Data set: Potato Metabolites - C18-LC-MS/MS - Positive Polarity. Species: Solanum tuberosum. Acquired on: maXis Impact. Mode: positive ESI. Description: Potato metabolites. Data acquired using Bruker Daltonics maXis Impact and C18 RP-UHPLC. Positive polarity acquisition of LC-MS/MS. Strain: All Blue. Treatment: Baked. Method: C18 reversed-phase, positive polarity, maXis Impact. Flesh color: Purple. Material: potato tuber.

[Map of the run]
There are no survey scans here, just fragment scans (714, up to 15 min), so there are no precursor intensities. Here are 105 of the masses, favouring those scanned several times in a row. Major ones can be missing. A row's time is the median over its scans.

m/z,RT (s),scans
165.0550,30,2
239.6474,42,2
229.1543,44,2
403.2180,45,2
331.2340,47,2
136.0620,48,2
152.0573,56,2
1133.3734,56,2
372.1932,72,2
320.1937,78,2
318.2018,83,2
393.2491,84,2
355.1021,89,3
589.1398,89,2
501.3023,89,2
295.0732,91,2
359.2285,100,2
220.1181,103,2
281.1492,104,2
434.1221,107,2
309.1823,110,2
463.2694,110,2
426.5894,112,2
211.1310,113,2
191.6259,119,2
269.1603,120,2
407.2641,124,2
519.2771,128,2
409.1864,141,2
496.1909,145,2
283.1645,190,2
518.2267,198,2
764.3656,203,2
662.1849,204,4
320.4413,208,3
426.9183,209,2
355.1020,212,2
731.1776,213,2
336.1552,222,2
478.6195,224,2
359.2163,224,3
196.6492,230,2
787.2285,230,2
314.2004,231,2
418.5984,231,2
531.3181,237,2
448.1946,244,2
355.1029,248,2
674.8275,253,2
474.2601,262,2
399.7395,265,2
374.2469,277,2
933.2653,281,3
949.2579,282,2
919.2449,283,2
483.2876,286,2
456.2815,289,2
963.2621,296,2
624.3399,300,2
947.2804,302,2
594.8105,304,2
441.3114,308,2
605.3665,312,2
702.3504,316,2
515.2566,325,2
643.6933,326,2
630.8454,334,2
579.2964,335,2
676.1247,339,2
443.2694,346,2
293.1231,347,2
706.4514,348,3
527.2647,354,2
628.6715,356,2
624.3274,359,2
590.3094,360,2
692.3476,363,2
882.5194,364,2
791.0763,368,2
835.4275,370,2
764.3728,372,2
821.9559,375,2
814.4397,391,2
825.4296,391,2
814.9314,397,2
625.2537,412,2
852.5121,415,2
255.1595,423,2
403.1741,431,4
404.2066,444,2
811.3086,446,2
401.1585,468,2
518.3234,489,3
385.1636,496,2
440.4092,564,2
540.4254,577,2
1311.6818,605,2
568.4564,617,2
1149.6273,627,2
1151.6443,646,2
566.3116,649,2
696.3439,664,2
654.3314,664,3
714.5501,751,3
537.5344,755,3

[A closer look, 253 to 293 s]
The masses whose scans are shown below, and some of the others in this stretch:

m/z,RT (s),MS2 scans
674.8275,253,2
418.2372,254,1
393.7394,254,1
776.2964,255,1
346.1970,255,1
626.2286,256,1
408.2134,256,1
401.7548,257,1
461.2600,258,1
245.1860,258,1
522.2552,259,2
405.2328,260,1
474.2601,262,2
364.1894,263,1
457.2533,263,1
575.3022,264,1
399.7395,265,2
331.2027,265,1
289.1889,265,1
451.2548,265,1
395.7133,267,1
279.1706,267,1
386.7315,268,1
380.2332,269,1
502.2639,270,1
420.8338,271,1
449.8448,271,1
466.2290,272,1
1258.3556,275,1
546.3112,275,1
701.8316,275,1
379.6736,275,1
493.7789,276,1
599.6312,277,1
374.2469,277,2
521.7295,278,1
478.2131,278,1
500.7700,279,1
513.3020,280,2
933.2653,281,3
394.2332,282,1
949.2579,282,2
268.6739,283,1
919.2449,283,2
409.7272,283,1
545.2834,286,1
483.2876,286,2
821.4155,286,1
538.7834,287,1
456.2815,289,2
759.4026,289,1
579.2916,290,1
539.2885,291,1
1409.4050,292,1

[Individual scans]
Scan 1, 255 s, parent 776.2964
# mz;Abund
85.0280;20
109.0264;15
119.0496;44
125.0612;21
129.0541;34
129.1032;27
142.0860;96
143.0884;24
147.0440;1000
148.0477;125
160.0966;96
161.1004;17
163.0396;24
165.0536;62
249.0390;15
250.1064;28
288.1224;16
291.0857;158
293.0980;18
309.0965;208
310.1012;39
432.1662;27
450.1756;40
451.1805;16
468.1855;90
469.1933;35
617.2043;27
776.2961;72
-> Composition C34H50NO19+; not identified further. Estimated probability 0.94. Class: Cinnamic acids and derivatives.
Annotated peaks:
  119.0496: C8H7O+
  142.0860: C7H12NO2+
  147.0440: C9H7O2+
  160.0966: C7H14NO3+
  165.0536: C9H9O3+
  291.0857: C15H15O6+
  309.0965: C15H17O7+
  450.1756: C22H28NO9+
  468.1855: C22H30NO10+
  776.2961: C34H50NO19+ (precursor)

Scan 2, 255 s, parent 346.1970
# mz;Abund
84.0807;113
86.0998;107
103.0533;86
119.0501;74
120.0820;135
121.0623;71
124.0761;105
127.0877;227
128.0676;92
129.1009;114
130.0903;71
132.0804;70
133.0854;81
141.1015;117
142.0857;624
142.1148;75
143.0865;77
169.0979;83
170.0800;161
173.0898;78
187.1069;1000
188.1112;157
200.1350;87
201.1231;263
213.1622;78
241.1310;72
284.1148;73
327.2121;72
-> Ion C15H28N3O6+, likely [M+H]+ of C15H27N3O6; structure open. Estimated probability 0.91.
Annotated peaks:
  84.0807: C5H10N+
  103.0533: C8H7+
  119.0501: C8H7O+
  124.0761: C7H10NO+
  132.0804: C9H10N+
  133.0854: C6H13O3+
  141.1015: C7H13N2O+
  142.0857: C7H12NO2+
  169.0979: C8H13N2O2+ loss of C7H15NO4
  170.0800: C8H12NO3+ loss of C7H16N2O3
  187.1069: C8H15N2O3+ loss of C7H13NO3
  201.1231: C9H17N2O3+ loss of C6H11NO3

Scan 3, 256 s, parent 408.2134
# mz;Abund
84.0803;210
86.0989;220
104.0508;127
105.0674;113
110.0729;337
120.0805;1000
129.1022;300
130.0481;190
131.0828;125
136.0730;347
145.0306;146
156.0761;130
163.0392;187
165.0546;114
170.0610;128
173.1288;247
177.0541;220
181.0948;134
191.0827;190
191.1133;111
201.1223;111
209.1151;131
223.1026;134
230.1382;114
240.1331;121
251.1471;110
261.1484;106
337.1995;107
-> Ion C20H30N3O6+, likely [M+H]+ of C20H29N3O6; structure open. This scan alone may not settle the call. Estimated probability 0.72.
Annotated peaks:
  84.0803: C5H10N+
  156.0761: C6H10N3O2+
  163.0392: C9H7O3+
  165.0546: C9H9O3+
  170.0610: C11H8NO+
  173.1288: C8H17N2O2+
  177.0541: C10H9O3+
  191.0827: C10H11N2O2+
  201.1223: C9H17N2O3+
  209.1151: C10H15N3O2+•
  230.1382: C11H20NO4+ loss of C9H10N2O2
  240.1331: C11H18N3O3+ loss of C9H12O3
  261.1484: C16H21O3+ loss of C4H9N3O3
Possible structures for C20H29N3O6 [M+H]+ (probability):
  Leu-Phe-Glu, CC(C)CC(N)C(=O)NC(Cc1ccccc1)C(=O)NC(CCC(=O)O)C(=O)O 20%
  Ile-Phe-Glu, CCC(C)C(N)C(=O)NC(Cc1ccccc1)C(=O)NC(CCC(=O)O)C(=O)O 12%
  none of these 68%

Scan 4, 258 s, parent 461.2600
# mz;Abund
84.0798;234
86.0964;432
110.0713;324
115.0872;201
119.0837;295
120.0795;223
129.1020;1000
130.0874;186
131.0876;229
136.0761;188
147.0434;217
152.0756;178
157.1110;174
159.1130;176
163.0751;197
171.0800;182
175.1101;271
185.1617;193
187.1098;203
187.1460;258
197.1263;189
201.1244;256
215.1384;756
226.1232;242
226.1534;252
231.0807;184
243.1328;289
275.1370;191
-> Low-mass fragments fit 136.0761 C8H10NO+, 115.0872 C5H11N2O+, 86.0964 C5H12N+, 84.0798 C5H10N+.

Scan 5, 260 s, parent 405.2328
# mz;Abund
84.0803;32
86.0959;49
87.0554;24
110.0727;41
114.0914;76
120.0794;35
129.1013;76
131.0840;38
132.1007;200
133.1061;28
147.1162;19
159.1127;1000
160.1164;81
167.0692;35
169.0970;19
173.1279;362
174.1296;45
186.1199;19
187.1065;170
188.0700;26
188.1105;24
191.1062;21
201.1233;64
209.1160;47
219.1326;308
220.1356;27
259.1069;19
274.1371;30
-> Ion C17H33N4O7+, likely [M+H]+ of C17H32N4O7; structure open. Estimated probability 0.98. Class: Polypeptides.
Annotated peaks:
  86.0959: C5H12N+
  114.0914: C6H12NO+
  159.1127: C7H15N2O2+
  173.1279: C8H17N2O2+
  187.1065: C8H15N2O3+
  201.1233: C9H17N2O3+
  219.1326: C9H19N2O4+ loss of C8H14N2O3
Possible structures for C17H32N4O7 [M+H]+ (probability):
  CC(C)CC(NC(=O)C(CO)NC(=O)C(NC(=O)C(N)CO)C(C)C)C(=O)O (in silico) 16%
  CCC(C)C(NC(=O)C(CO)NC(=O)C(NC(=O)C(N)CO)C(C)C)C(=O)O (in silico) 6%
  none of these 78%

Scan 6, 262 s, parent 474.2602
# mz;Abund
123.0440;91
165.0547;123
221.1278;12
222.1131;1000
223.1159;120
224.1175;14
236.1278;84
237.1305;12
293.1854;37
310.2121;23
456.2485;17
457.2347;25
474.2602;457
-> [M+H]+ of C25H35N3O6, probably Di-dihydrocaffeoyl spermidine, O=C(CCc1ccc(O)c(O)c1)NCCCCNCCCNC(=O)CCc1ccc(O)c(O)c1. Estimated probability 0.81. Class: Phenols.
Annotated peaks:
  123.0440: C7H7O2+ (piece *Cc1ccc(O)c(O)c1)
  165.0547: C9H9O3+ (piece *C(=O)CCc1ccc(O)c(O)c1)
  222.1131: C12H16NO3+ (piece *CCCNC(=O)CCc1ccc(O)c(O)c1)
  236.1278: C13H18NO3+ (piece *CCCCNC(=O)CCc1ccc(O)c(O)c1)
  474.2602: C25H36N3O6+ (precursor)
Possible structures for C25H35N3O6 [M+H]+ (probability):
  Di-dihydrocaffeoyl spermidine, O=C(CCc1ccc(O)c(O)c1)NCCCCNCCCNC(=O)CCc1ccc(O)c(O)c1 81%
  NCCCCN(CCCNC(=O)CCc1ccc(O)c(O)c1)C(=O)CCc1ccc(O)c(O)c1 6%
  NCCCNCCCCN(C(=O)CCc1ccc(O)c(O)c1)C(=O)CCc1ccc(O)c(O)c1 3%
  NCCCN(CCCCNC(=O)CCc1ccc(O)c(O)c1)C(=O)CCc1ccc(O)c(O)c1 3%
  none of these 7%

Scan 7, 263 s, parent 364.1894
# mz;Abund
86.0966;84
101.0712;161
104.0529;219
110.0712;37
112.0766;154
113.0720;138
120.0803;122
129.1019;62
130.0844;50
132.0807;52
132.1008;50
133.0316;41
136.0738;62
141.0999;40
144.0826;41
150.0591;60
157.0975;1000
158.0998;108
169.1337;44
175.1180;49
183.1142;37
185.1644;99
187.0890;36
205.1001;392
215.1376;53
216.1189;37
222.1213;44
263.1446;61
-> Ion C15H30N3O5S+, likely [M+H]+ of C15H29N3O5S; structure open. Estimated probability 0.95. Class: Carboxylic acids and derivatives.
Annotated peaks:
  86.0966: C5H12N+
  101.0712: C4H9N2O+
  104.0529: C4H10NS+
  112.0766: C6H10NO+
  113.0720: C5H9N2O+
  132.0807: C9H10N+
  132.1008: C6H14NO2+
  133.0316: C5H9O2S+
  150.0591: C5H12NO2S+
  157.0975: C7H13N2O2+
  169.1337: C9H17N2O+ loss of C6H13NO4S
  185.1644: C10H21N2O+ loss of C5H9NO4S
  205.1001: C8H17N2O2S+ loss of C7H13NO3
  215.1376: C10H19N2O3+ loss of C5H11NO2S

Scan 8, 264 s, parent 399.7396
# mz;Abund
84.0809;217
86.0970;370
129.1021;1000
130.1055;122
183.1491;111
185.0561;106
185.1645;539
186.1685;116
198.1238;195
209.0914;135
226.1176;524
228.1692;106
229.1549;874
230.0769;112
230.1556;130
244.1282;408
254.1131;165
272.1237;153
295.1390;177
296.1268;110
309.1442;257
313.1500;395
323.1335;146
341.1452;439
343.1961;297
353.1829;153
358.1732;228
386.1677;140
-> Low-mass fragments fit 86.0970 C5H12N+, 84.0809 C5H10N+.

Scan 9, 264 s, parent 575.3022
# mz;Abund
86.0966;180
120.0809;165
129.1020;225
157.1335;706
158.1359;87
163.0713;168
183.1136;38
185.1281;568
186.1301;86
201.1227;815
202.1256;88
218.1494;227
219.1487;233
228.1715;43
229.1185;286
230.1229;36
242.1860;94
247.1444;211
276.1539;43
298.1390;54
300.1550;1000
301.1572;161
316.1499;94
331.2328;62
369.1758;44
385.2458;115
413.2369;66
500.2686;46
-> Ion C24H43N6O10+, likely [M+H]+ of C24H42N6O10; structure open. Estimated probability 0.99. Class: Polypeptides.
Annotated peaks:
  86.0966: C5H12N+
  157.1335: C8H17N2O+
  163.0713: C5H11N2O4+
  185.1281: C9H17N2O2+
  201.1227: C9H17N2O3+
  218.1494: C9H20N3O3+
  219.1487: C13H19N2O+
  228.1715: C11H22N3O2+
  242.1860: C12H24N3O2+
  247.1444: C14H19N2O2+
  298.1390: C13H20N3O5+
  300.1550: C13H22N3O5+
  316.1499: C13H22N3O6+
  331.2328: C15H31N4O4+
  385.2458: C18H33N4O5+ loss of C6H10N2O5
  500.2686: C22H38N5O8+ loss of C2H5NO2

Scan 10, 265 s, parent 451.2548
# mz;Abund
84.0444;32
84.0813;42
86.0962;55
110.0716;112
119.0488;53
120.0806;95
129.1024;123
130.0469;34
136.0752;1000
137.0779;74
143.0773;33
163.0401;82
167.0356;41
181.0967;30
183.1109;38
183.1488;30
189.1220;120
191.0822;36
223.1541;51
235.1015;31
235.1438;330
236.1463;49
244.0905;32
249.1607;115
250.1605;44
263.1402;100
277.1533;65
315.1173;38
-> Ion C22H35N4O6+, likely [M+H]+ of C22H34N4O6; structure open. Estimated probability 0.95. Class: Polypeptides.
Annotated peaks:
  84.0813: C5H10N+
  86.0962: C5H12N+
  110.0716: C5H8N3+
  119.0488: C8H7O+
  136.0752: C8H10NO+
  189.1220: C8H17N2O3+
  235.1438: C13H19N2O2+
  249.1607: C14H21N2O2+
  263.1402: C14H19N2O3+ loss of C8H16N2O3
  277.1533: C15H21N2O3+ loss of C7H14N2O3

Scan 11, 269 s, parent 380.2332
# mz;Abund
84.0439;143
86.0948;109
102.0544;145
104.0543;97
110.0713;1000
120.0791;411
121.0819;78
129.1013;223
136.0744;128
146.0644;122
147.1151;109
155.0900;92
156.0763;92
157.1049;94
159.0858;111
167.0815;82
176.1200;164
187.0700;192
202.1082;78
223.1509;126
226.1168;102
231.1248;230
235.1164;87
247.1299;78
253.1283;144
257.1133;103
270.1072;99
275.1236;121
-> Low-mass fragments fit 156.0763 C6H10N3O2+, 102.0544 C4H8NO2+, 84.0439 C4H6NO+.

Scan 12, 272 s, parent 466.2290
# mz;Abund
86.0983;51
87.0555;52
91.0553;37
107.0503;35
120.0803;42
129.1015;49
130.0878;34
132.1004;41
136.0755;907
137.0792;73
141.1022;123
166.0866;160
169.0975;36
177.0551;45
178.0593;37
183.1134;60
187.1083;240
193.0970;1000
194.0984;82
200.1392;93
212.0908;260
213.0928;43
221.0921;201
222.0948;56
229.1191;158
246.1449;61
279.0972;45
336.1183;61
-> Ion C21H32N5O7+, likely [M+H]+ of C21H31N5O7; structure open. Estimated probability 0.99. Class: Polypeptides.
Annotated peaks:
  87.0555: C3H7N2O+
  136.0755: C8H10NO+
  141.1022: C7H13N2O+
  166.0866: C9H12NO2+
  177.0551: C10H9O3+
  183.1134: C9H15N2O2+
  187.1083: C8H15N2O3+
  193.0970: C10H13N2O2+
  200.1392: C9H18N3O2+
  212.0908: C10H14NO4+
  221.0921: C11H13N2O3+
  229.1191: C10H17N2O4+
  246.1449: C10H20N3O4+
  279.0972: C13H15N2O5+ loss of C8H17N3O2
  336.1183: C15H18N3O6+ loss of C6H14N2O
Possible structures for C21H31N5O7 [M+H]+ (probability):
  CC(C)CC(NC(=O)C(CC(N)=O)NC(=O)C(Cc1ccc(O)cc1)NC(=O)CN)C(=O)O (in silico) 8%
  CCC(C)C(NC(=O)C(CC(N)=O)NC(=O)C(Cc1ccc(O)cc1)NC(=O)CN)C(=O)O (in silico) 3%
  none of these 89%

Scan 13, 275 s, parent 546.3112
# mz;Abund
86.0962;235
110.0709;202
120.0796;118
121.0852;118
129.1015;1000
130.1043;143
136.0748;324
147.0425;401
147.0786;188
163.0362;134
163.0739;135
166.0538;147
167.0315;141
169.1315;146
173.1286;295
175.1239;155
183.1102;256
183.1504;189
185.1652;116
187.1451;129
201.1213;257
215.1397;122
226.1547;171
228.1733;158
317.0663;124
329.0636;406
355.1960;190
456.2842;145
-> Low-mass fragments fit 121.0852 C5H13O3+, 110.0709 C5H8N3+, 86.0962 C5H12N+.

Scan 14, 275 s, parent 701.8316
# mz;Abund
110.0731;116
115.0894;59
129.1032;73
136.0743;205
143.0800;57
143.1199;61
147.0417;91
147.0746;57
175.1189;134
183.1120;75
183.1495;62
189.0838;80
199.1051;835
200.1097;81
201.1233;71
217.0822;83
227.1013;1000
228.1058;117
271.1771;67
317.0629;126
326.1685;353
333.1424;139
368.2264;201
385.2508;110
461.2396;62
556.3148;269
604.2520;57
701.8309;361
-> Unassigned.

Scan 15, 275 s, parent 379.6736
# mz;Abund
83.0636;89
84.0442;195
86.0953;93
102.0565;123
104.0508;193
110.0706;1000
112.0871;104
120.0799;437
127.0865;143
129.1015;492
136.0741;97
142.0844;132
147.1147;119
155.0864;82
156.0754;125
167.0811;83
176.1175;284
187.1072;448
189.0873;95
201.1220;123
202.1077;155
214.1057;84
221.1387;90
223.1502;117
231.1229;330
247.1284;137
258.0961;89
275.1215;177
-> Low-mass fragments fit 155.0864 C12H11+, 110.0706 C5H8N3+, 86.0953 C5H12N+, 84.0442 C4H6NO+.

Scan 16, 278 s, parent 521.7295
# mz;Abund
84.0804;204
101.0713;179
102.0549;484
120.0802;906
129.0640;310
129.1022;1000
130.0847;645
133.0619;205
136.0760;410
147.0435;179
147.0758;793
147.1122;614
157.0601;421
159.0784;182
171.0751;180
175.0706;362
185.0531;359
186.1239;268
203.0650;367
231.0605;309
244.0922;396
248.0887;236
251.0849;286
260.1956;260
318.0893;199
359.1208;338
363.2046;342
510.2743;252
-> Low-mass fragments fit 157.0601 C6H9N2O3+, 147.1122 C6H15N2O2+, 147.0758 C5H11N2O3+, 136.0760 C8H10NO+, 102.0549 C4H8NO2+, 101.0713 C4H9N2O+, 84.0804 C5H10N+.

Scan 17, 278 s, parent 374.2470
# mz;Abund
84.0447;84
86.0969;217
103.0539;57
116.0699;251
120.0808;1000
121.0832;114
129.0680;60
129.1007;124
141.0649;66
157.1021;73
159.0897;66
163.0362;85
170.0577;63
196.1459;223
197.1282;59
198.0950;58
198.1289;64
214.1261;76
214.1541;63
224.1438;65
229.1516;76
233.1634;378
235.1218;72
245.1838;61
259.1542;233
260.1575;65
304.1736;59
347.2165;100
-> Low-mass fragments fit 157.1021 C12H13+, 116.0699 C5H10NO2+, 103.0539 C8H7+, 86.0969 C5H12N+, 84.0447 C4H6NO+.

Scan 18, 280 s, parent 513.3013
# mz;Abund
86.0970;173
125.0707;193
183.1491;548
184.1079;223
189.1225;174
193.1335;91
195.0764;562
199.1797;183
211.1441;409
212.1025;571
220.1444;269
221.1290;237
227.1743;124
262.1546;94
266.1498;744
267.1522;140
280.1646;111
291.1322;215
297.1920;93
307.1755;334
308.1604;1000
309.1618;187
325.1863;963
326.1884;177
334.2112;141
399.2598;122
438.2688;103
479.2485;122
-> Ion C23H41N6O7+, likely [M+H]+ of C23H40N6O7; structure open. Estimated probability 0.98. Class: Polypeptides.
Annotated peaks:
  86.0970: C5H12N+
  125.0707: C6H9N2O+
  183.1491: C10H19N2O+
  184.1079: C8H14N3O2+
  189.1225: C8H17N2O3+
  193.1335: C11H17N2O+
  195.0764: C9H11N2O3+
  199.1797: C11H23N2O+
  211.1441: C11H19N2O2+
  212.1025: C9H14N3O3+
  220.1444: C12H18N3O+
  221.1290: C12H17N2O2+
  227.1743: C12H23N2O2+
  262.1546: C14H20N3O2+
  266.1498: C13H20N3O3+
  280.1646: C14H22N3O3+
  308.1604: C15H22N3O4+
  325.1863: C15H25N4O4+ loss of C8H16N2O3
  334.2112: C18H28N3O3+ loss of C5H13N3O4
  399.2598: C19H35N4O5+ loss of C4H6N2O2
  438.2688: C21H36N5O5+ loss of C2H5NO2

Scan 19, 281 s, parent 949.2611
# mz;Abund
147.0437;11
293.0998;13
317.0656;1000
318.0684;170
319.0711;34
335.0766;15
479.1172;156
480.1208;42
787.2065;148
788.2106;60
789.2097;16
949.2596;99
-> [M]+ of C43H49O24; a weak lead is COc1cc(-c2[o+]c3cc(O)cc(OC4OC(CO)C(O)C(O)C4O)c3cc2OC2OC(COC3OC(C)C(OC(=O)C=Cc4ccc(O)c(O)c4)C(O)C3O)C(O)C(O)C2O)cc(O)c1O or something close to it. Estimated probability 0.53. Class: Flavonoids.
Annotated peaks:
  317.0656: C16H13O7+
  479.1172: C22H23O12+
  787.2065: C37H39O19+ loss of C6H10O5
  949.2596: C43H49O24+ (precursor)
Possible structures for C43H49O24 [M]+ (probability):
  COc1cc(-c2[o+]c3cc(O)cc(OC4OC(CO)C(O)C(O)C4O)c3cc2OC2OC(COC3OC(C)C(OC(=O)C=Cc4ccc(O)c(O)c4)C(O)C3O)C(O)C(O)C2O)cc(O)c1O 38%
  COc1cc(-c2[o+]c3cc(O)cc(OC4OC(CO)C(O)C(O)C4O)c3cc2OC2OC(COC3OC(C)C(O)C(O)C3O)C(O)C(OC(=O)C=Cc3ccc(O)c(O)c3)C2O)cc(O)c1O 6%
  none of these 56%

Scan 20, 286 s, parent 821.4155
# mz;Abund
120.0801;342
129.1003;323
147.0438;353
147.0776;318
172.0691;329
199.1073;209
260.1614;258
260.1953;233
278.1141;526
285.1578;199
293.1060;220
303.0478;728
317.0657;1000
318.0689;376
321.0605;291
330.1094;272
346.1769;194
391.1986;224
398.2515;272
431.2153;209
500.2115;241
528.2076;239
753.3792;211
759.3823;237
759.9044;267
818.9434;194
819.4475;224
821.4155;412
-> Unassigned.

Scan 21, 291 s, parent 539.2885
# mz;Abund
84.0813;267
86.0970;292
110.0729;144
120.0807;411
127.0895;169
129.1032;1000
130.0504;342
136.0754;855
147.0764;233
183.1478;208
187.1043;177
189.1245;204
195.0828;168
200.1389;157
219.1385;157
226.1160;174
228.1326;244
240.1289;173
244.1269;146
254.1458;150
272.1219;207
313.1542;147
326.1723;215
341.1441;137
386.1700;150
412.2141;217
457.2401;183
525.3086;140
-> Low-mass fragments fit 130.0504 C5H8NO3+, 86.0970 C5H12N+, 84.0813 C5H10N+.

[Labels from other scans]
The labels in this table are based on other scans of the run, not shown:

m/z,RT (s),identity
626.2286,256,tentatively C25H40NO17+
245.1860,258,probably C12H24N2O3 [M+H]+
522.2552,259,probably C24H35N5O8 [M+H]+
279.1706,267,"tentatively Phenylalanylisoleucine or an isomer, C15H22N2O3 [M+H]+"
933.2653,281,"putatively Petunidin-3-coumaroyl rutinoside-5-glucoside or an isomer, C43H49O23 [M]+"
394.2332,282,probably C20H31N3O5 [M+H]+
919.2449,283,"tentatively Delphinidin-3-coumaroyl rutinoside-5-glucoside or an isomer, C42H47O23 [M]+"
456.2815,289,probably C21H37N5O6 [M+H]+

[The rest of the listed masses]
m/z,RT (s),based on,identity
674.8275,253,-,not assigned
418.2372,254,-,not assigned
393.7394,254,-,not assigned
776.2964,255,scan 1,C34H50NO19+
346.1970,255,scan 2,probably C15H27N3O6 [M+H]+
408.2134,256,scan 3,probably C20H29N3O6 [M+H]+
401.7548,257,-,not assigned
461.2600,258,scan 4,not assigned
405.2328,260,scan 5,probably C17H32N4O7 [M+H]+
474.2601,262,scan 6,"likely Di-dihydrocaffeoyl spermidine, C25H35N3O6 [M+H]+"
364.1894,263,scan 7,probably C15H29N3O5S [M+H]+
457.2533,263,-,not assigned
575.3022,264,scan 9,probably C24H42N6O10 [M+H]+
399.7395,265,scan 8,not assigned
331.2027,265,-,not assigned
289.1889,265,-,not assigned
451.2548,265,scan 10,probably C22H34N4O6 [M+H]+
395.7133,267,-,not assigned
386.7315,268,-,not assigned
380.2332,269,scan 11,not assigned
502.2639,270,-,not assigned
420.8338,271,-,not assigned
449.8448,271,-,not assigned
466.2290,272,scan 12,probably C21H31N5O7 [M+H]+
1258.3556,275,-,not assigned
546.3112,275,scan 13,not assigned
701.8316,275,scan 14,not assigned
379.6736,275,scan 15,not assigned
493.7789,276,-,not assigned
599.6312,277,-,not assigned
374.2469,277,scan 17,not assigned
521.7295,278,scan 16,not assigned
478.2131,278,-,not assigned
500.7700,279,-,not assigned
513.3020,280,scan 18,probably C23H40N6O7 [M+H]+
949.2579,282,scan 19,"tentatively COc1cc(-c2[o+]c3cc(O)cc(OC4OC(CO)C(O)C(O)C4O)c3cc2OC2OC(COC3OC(C)C(OC(=O)C=Cc4ccc(O)c(O)c4)C(O)C3O)C(O)C(O)C2O)cc(O)c1O or an isomer, C43H49O24 [M]+"
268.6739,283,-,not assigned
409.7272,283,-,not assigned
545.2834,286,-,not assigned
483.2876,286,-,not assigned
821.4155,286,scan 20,not assigned
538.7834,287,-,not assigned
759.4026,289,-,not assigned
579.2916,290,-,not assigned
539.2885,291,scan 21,not assigned
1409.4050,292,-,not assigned